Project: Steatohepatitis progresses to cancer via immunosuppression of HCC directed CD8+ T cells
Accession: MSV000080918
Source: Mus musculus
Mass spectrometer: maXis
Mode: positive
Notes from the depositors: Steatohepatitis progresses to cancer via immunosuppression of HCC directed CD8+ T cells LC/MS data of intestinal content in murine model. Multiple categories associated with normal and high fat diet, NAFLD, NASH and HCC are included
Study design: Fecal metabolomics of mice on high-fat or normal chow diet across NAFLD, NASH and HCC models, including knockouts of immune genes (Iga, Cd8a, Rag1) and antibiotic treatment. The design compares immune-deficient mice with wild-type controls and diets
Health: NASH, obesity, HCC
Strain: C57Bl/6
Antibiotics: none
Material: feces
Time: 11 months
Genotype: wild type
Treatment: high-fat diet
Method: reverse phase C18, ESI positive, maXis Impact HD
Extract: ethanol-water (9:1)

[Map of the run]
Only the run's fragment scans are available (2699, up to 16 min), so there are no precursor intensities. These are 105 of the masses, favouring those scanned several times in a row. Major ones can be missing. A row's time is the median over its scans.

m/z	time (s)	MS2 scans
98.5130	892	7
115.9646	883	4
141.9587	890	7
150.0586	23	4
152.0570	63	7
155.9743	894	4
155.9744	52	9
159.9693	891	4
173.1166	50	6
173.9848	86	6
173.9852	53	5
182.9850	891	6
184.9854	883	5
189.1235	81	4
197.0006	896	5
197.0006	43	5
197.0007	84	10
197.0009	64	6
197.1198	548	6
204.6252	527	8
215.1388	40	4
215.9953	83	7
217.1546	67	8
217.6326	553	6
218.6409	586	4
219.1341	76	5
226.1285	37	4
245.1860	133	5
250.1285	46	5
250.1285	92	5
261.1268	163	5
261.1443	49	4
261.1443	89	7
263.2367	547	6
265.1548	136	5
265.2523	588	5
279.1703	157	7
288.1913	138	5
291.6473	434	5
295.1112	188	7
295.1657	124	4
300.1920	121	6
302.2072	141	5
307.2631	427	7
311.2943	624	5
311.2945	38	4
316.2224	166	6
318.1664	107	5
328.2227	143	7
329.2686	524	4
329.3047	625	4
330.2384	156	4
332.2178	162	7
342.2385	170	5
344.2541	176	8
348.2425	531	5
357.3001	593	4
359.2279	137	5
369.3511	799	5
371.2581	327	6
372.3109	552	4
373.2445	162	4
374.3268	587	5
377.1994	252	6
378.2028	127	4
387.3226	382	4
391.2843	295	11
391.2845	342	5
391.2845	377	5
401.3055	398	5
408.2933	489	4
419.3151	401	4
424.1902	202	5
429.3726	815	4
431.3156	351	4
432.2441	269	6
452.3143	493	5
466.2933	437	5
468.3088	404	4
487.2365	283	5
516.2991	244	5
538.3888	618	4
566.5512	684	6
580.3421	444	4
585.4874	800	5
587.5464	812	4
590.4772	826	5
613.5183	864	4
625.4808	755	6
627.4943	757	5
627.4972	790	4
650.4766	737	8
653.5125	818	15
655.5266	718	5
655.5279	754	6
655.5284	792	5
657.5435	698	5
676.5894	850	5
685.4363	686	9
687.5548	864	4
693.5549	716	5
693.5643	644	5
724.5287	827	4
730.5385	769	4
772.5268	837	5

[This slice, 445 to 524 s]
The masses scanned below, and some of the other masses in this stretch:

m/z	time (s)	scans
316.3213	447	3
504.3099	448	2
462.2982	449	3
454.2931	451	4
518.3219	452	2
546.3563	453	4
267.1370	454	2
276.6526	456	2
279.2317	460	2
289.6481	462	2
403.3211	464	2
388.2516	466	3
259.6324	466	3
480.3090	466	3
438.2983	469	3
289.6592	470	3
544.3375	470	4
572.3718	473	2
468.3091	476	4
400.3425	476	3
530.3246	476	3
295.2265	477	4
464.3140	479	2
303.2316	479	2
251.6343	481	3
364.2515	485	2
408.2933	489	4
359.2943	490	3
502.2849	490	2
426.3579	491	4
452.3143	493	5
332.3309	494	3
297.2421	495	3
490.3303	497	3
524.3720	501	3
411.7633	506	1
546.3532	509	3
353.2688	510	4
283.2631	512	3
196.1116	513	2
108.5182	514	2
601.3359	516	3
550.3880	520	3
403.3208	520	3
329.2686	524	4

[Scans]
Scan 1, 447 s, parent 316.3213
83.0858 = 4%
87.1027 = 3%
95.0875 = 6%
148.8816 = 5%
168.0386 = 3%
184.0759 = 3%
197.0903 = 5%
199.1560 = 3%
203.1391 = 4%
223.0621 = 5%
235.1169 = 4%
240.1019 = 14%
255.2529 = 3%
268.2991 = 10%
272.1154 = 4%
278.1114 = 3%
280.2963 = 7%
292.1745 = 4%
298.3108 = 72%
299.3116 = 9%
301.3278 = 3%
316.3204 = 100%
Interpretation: Composition C19H42NO2+; not identified further. Confidence 0.95.
Peaks:
  316.3204 = precursor
  298.3108 = C19H40NO+ (H2O lost)
  83.0858 = C6H11+

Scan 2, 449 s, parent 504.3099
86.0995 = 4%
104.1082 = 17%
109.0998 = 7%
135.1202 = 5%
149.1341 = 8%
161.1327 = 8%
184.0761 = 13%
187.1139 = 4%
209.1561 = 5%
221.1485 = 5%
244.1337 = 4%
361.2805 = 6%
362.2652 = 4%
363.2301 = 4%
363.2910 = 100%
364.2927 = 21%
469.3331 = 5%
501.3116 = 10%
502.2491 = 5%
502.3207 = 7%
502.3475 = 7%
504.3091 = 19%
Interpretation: Composition C25H47NO7P+; not identified further. Confidence 0.96. Likely class: Glycerophospholipids.
Peaks:
  504.3091 = precursor
  363.2910 = C23H39O3+
  363.2301 = C18H36O5P+
  184.0761 = C12H10NO+
  161.1327 = C12H17+
  104.1082 = C5H14NO+

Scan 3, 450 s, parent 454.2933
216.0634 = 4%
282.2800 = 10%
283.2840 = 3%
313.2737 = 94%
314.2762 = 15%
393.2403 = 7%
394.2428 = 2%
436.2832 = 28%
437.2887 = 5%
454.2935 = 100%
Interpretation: lysophosphatidylethanolamine; LPE 16:0; C21H44NO7P; [M+H]+. The spectrum gives chain length, not branching or attachment site.
Peaks:
  454.2935 = precursor
  436.2832 = C21H43NO6P+ (H2O lost)
  393.2403 = C19H38O6P+ (C2H7NO lost)
  313.2737 = C19H37O3+
  282.2800 = C18H36NO+
  216.0634 = C5H15NO6P+

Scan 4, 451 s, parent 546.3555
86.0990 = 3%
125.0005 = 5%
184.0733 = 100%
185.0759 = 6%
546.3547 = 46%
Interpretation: Composition C28H53NO7P+; not identified further. Confidence 0.99.
Peaks:
  546.3547 = precursor
  184.0733 = C5H15NO4P+
  125.0005 = C2H6O4P+

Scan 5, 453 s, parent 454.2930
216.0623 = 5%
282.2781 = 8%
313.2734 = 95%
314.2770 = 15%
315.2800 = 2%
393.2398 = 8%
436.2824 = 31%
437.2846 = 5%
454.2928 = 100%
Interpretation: Lipid: LPE 16:0 (C21H44NO7P, [M+H]+).
Peaks:
  454.2928 = precursor
  436.2824 = C21H43NO6P+ (H2O lost)
  393.2398 = C19H38O6P+ (C2H7NO lost)
  313.2734 = C19H37O3+

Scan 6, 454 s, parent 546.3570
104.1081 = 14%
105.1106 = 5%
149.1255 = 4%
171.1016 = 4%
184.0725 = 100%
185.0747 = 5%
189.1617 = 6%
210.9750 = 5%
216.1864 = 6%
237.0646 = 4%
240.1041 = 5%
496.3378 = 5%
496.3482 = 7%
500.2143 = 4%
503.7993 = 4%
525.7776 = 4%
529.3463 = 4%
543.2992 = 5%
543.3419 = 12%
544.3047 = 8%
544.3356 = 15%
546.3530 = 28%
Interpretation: Lipid: LPC 20:3 (C28H52NO7P, [M+H]+).
Peaks:
  546.3530 = precursor
  171.1016 = C9H15O3+
  104.1081 = C5H14NO+

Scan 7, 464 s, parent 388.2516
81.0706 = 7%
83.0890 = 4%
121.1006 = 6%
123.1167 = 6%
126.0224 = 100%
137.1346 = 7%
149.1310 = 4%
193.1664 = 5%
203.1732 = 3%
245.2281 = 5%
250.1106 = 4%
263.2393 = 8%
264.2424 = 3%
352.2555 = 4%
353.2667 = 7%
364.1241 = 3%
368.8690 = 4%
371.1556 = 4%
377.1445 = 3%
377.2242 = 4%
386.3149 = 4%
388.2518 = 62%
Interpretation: Ion C20H38NO4S+, likely [M+H]+ of C20H37NO4S; structure open. Confidence 0.94. Likely class: Fatty Acyls.
Peaks:
  388.2518 = precursor
  245.2281 = C18H29+
  126.0224 = C2H8NO3S+
  123.1167 = C9H15+
  121.1006 = C9H13+
  81.0706 = C6H9+

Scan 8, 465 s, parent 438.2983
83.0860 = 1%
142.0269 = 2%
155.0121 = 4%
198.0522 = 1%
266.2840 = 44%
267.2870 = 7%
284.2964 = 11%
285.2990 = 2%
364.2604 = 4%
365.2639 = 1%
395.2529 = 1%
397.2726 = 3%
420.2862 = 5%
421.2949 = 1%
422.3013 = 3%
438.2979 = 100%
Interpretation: C21H44NO6P, [M+H]+: LPE O-16:1 or an isomer (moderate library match).
Peaks:
  438.2979 = precursor
  364.2604 = C18H39NO4P+ (C3H6O2 lost)
  284.2964 = C18H38NO+
  266.2840 = C18H36N+
  198.0522 = C5H13NO5P+
  142.0269 = C2H9NO4P+
  83.0860 = C6H11+

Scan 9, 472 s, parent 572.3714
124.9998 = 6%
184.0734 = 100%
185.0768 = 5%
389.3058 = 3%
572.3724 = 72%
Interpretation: Lipid LPC 22:4 (C30H54NO7P, [M+H]+), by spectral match. Compound class: lysophosphatidylcholine.
Peaks:
  572.3724 = precursor
  389.3058 = C25H41O3+
  184.0734 = C5H15NO4P+
  124.9998 = C2H6O4P+

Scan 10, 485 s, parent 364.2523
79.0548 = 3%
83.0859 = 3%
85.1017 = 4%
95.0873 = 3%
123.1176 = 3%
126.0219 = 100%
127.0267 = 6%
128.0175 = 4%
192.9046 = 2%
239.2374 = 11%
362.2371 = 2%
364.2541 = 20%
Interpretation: Tentative: Tau-C16:0 (C18H37NO4S, [M+H]+), CCCCCCCCCCCCCCCC(=O)NCCS(=O)(=O)O, or a close isomer. Chain, branch and double-bond positions are not determined. (Fatty Acyls).
Peaks:
  364.2541 = precursor
  239.2374 = C16H31O+
  128.0175 = C5H6NOS+
  126.0219 = C2H8NO3S+
  123.1176 = C9H15+
  85.1017 = C6H13+
  83.0859 = C6H11+

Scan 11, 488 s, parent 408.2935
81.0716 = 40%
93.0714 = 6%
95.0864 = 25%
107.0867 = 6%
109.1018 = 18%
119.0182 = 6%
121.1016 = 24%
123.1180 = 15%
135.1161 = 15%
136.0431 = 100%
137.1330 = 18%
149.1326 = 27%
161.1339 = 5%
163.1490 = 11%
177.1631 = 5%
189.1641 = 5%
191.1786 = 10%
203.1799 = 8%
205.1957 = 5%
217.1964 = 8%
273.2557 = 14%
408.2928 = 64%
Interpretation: Ion C24H42NO2S+, likely [M+H]+ of C24H41NO2S; structure open. Confidence 0.96.
Ranked candidates for C24H41NO2S [M+H]+:
  COC(=O)C(N)CSCC=C(C)CCC=C(C)CCC=C(C)CCC=C(C)C 0.33
  COC(=O)C(CS)NCC=C(C)CCC=C(C)CCC=C(C)CCC=C(C)C 0.05
  COC(=O)C(N)CSC(C=C(C)CCC=C(C)C)CC=C(C)CCC=C(C)C 0.03
  other 0.59
Peaks:
  408.2928 = precursor
  217.1964 = C16H25+
  205.1957 = C15H25+
  203.1799 = C15H23+
  189.1641 = C14H21+
  163.1490 = C12H19+
  149.1326 = C11H17+
  137.1330 = C10H17+
  136.0431 = C4H10NO2S+
  123.1180 = C9H15+
  121.1016 = C9H13+
  109.1018 = C8H13+
  107.0867 = C8H11+
  95.0864 = C7H11+

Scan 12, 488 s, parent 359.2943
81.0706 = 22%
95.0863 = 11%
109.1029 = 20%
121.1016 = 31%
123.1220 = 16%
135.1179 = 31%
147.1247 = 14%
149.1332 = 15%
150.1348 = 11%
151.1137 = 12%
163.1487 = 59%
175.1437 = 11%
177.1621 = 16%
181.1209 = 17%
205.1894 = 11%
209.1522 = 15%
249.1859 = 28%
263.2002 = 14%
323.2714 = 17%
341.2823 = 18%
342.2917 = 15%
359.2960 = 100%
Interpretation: Composition C24H39O2+; not identified further. Confidence 1.00.
Ranked candidates:
  Lithocholic acid, CC(CCC(=O)O)C1CCC2C3CCC4CC(O)CCC4(C)C3CCC12C as [M+H-H2O]+ 0.07
  CC(CCC(=O)O)C1CCC2C3CCC4C=CCCC4(C)C3CCC12C as [M+H]+ 0.05
  5beta-Chol-2-en-24-oic Acid, CC(CCC(=O)O)C1CCC2C3CCC4CC=CCC4(C)C3CCC12C as [M+H]+ 0.04
  CC(CCC(=O)O)C1CCC2C3CCC45CC4CCC5(C)C3CCC12C as [M+H]+ 0.03
  other 0.81
Peaks:
  359.2960 = precursor
  342.2917 = C24H38O+•
  263.2002 = C17H27O2+ (C7H12 lost)
  249.1859 = C16H25O2+
  163.1487 = C12H19+
  149.1332 = C11H17+
  135.1179 = C10H15+
  121.1016 = C9H13+
  95.0863 = C7H11+
  81.0706 = C6H9+

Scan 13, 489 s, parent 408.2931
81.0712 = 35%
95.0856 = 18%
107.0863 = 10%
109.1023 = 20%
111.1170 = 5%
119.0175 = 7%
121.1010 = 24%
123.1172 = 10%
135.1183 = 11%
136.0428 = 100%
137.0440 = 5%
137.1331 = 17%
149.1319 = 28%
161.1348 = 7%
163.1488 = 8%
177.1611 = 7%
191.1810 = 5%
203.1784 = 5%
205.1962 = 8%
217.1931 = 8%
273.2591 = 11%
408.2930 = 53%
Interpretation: Ion C24H42NO2S+, likely [M+H]+ of C24H41NO2S; structure open. Confidence 0.96.
Ranked candidates for C24H41NO2S [M+H]+:
  COC(=O)C(N)CSCC=C(C)CCC=C(C)CCC=C(C)CCC=C(C)C 0.33
  COC(=O)C(CS)NCC=C(C)CCC=C(C)CCC=C(C)CCC=C(C)C 0.05
  COC(=O)C(N)CSC(C=C(C)CCC=C(C)C)CC=C(C)CCC=C(C)C 0.03
  other 0.59
Peaks:
  408.2930 = precursor
  273.2591 = C20H33+
  205.1962 = C15H25+
  163.1488 = C12H19+
  149.1319 = C11H17+
  137.1331 = C10H17+
  136.0428 = C4H10NO2S+
  123.1172 = C9H15+
  121.1010 = C9H13+
  111.1170 = C8H15+
  109.1023 = C8H13+
  107.0863 = C8H11+
  95.0856 = C7H11+

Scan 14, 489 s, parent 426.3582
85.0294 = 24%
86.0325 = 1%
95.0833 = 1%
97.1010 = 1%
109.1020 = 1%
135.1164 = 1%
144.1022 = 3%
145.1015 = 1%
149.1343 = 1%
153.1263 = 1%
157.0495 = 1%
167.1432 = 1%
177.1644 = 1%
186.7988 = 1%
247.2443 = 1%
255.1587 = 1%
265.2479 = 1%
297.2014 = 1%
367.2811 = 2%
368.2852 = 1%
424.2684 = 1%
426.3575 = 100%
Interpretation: Lipid CAR 18:1 (C25H47NO4, [M+H]+), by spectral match. Compound class: acylcarnitine.
Peaks:
  426.3575 = precursor
  255.1587 = C14H23O4+
  144.1022 = C7H14NO2+
  135.1164 = C10H15+
  109.1020 = C8H13+
  85.0294 = C4H5O2+

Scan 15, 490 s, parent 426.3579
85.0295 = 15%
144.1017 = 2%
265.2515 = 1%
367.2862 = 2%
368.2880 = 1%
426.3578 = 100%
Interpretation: Fragments are those of a acylcarnitine. Mass fits CAR 18:1, C25H47NO4, as [M+H]+.
Peaks:
  426.3578 = precursor
  367.2862 = C22H39O4+ (C3H9N lost)
  144.1017 = C7H14NO2+
  85.0295 = C4H5O2+

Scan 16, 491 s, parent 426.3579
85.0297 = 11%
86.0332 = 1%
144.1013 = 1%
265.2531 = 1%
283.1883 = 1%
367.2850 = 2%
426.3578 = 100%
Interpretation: Level 3: CAR 18:1 | C25H47NO4 | [M+H]+.
Peaks:
  426.3578 = precursor
  367.2850 = C22H39O4+ (C3H9N lost)
  265.2531 = C18H33O+

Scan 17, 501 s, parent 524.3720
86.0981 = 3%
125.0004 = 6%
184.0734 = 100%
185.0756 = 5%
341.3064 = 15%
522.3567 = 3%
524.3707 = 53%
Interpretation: Composition C26H55NO7P+; not identified further. Confidence 1.00. Likely class: Glycerophospholipids.
Peaks:
  524.3707 = precursor
  341.3064 = C21H41O3+
  184.0734 = C5H15NO4P+
  125.0004 = C2H6O4P+

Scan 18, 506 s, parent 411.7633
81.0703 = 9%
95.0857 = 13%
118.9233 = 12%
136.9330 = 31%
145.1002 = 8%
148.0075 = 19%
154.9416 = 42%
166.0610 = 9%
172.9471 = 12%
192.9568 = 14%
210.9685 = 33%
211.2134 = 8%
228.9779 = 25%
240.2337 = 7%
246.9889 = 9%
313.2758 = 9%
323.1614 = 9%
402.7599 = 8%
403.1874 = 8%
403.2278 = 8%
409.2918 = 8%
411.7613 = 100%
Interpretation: Low-mass fragments fit 95.0857 C7H11+, 81.0703 C6H9+. Formula: undetermined. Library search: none.

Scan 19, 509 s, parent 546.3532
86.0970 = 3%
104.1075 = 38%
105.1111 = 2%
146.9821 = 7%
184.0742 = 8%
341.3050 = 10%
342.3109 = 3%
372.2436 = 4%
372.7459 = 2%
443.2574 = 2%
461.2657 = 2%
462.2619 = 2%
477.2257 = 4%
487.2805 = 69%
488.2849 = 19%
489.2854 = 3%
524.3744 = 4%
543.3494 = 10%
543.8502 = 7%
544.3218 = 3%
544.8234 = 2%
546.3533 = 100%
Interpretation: Level 3: C26H54NO7P | [M+Na]+ | LPC 18:0 or isomer. Class: lysophosphatidylcholine.
Peaks:
  546.3533 = precursor
  487.2805 = C23H45NaO7P+ (C3H9N lost)
  341.3050 = C21H41O3+
  146.9821 = C2H5NaO4P+
  104.1075 = C5H14NO+
  86.0970 = C5H12N+

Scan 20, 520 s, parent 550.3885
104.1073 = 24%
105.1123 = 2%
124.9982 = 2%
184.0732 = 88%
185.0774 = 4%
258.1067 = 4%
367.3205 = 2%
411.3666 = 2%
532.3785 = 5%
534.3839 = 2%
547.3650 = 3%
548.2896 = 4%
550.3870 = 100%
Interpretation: lysophosphatidylcholine; LPC 20:1; C28H56NO7P; [M+H]+.
Peaks:
  550.3870 = precursor
  532.3785 = C28H55NO6P+ (H2O lost)
  184.0732 = C5H15NO4P+
  104.1073 = C5H14NO+

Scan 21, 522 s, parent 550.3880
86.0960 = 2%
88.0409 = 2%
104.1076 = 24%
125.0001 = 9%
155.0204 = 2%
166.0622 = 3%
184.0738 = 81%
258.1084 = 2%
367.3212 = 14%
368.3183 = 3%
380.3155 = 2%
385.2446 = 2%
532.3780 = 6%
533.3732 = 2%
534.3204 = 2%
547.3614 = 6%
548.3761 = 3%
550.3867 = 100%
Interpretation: lysophosphatidylcholine; LPC 20:1; C28H56NO7P; [M+H]+.
Peaks:
  550.3867 = precursor
  532.3780 = C28H55NO6P+ (H2O lost)
  368.3183 = C22H42NO3+
  367.3212 = C23H43O3+
  184.0738 = C5H15NO4P+
  125.0001 = C2H6O4P+
  104.1076 = C5H14NO+

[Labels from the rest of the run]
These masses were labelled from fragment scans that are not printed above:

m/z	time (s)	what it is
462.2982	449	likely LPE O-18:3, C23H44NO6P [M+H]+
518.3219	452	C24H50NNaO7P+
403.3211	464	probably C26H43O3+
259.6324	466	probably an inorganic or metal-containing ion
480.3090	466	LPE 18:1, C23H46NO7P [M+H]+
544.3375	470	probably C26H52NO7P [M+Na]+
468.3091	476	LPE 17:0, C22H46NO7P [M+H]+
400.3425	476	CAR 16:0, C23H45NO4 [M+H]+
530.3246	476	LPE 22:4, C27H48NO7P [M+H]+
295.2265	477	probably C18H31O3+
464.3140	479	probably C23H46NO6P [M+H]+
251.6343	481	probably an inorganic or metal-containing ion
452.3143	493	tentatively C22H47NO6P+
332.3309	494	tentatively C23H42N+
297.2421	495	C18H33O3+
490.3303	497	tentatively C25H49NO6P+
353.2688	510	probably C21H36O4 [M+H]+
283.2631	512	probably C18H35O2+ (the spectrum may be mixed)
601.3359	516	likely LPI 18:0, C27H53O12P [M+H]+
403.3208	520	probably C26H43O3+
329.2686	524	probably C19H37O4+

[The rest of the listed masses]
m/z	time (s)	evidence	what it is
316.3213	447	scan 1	C19H42NO2+
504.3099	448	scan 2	C25H47NO7P+
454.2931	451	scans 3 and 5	LPE 16:0, C21H44NO7P [M+H]+
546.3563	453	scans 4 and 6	LPC 20:3, C28H52NO7P [M+H]+
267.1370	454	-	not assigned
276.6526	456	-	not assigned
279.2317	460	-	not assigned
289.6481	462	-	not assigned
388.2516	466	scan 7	probably C20H37NO4S [M+H]+
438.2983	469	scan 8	tentatively LPE O-16:1 or an isomer, C21H44NO6P [M+H]+
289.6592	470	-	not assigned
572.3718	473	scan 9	putatively LPC 22:4, C30H54NO7P [M+H]+
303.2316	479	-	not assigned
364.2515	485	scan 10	tentatively Tau-C16:0 or an isomer, C18H37NO4S [M+H]+
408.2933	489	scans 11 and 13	probably C24H41NO2S [M+H]+
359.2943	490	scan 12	C24H39O2+
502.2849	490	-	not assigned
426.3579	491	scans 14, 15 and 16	putatively CAR 18:1, C25H47NO4 [M+H]+
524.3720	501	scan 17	C26H55NO7P+
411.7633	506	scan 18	not assigned
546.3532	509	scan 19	tentatively LPC 18:0 or an isomer, C26H54NO7P [M+Na]+
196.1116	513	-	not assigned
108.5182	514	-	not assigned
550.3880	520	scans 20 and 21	LPC 20:1, C28H56NO7P [M+H]+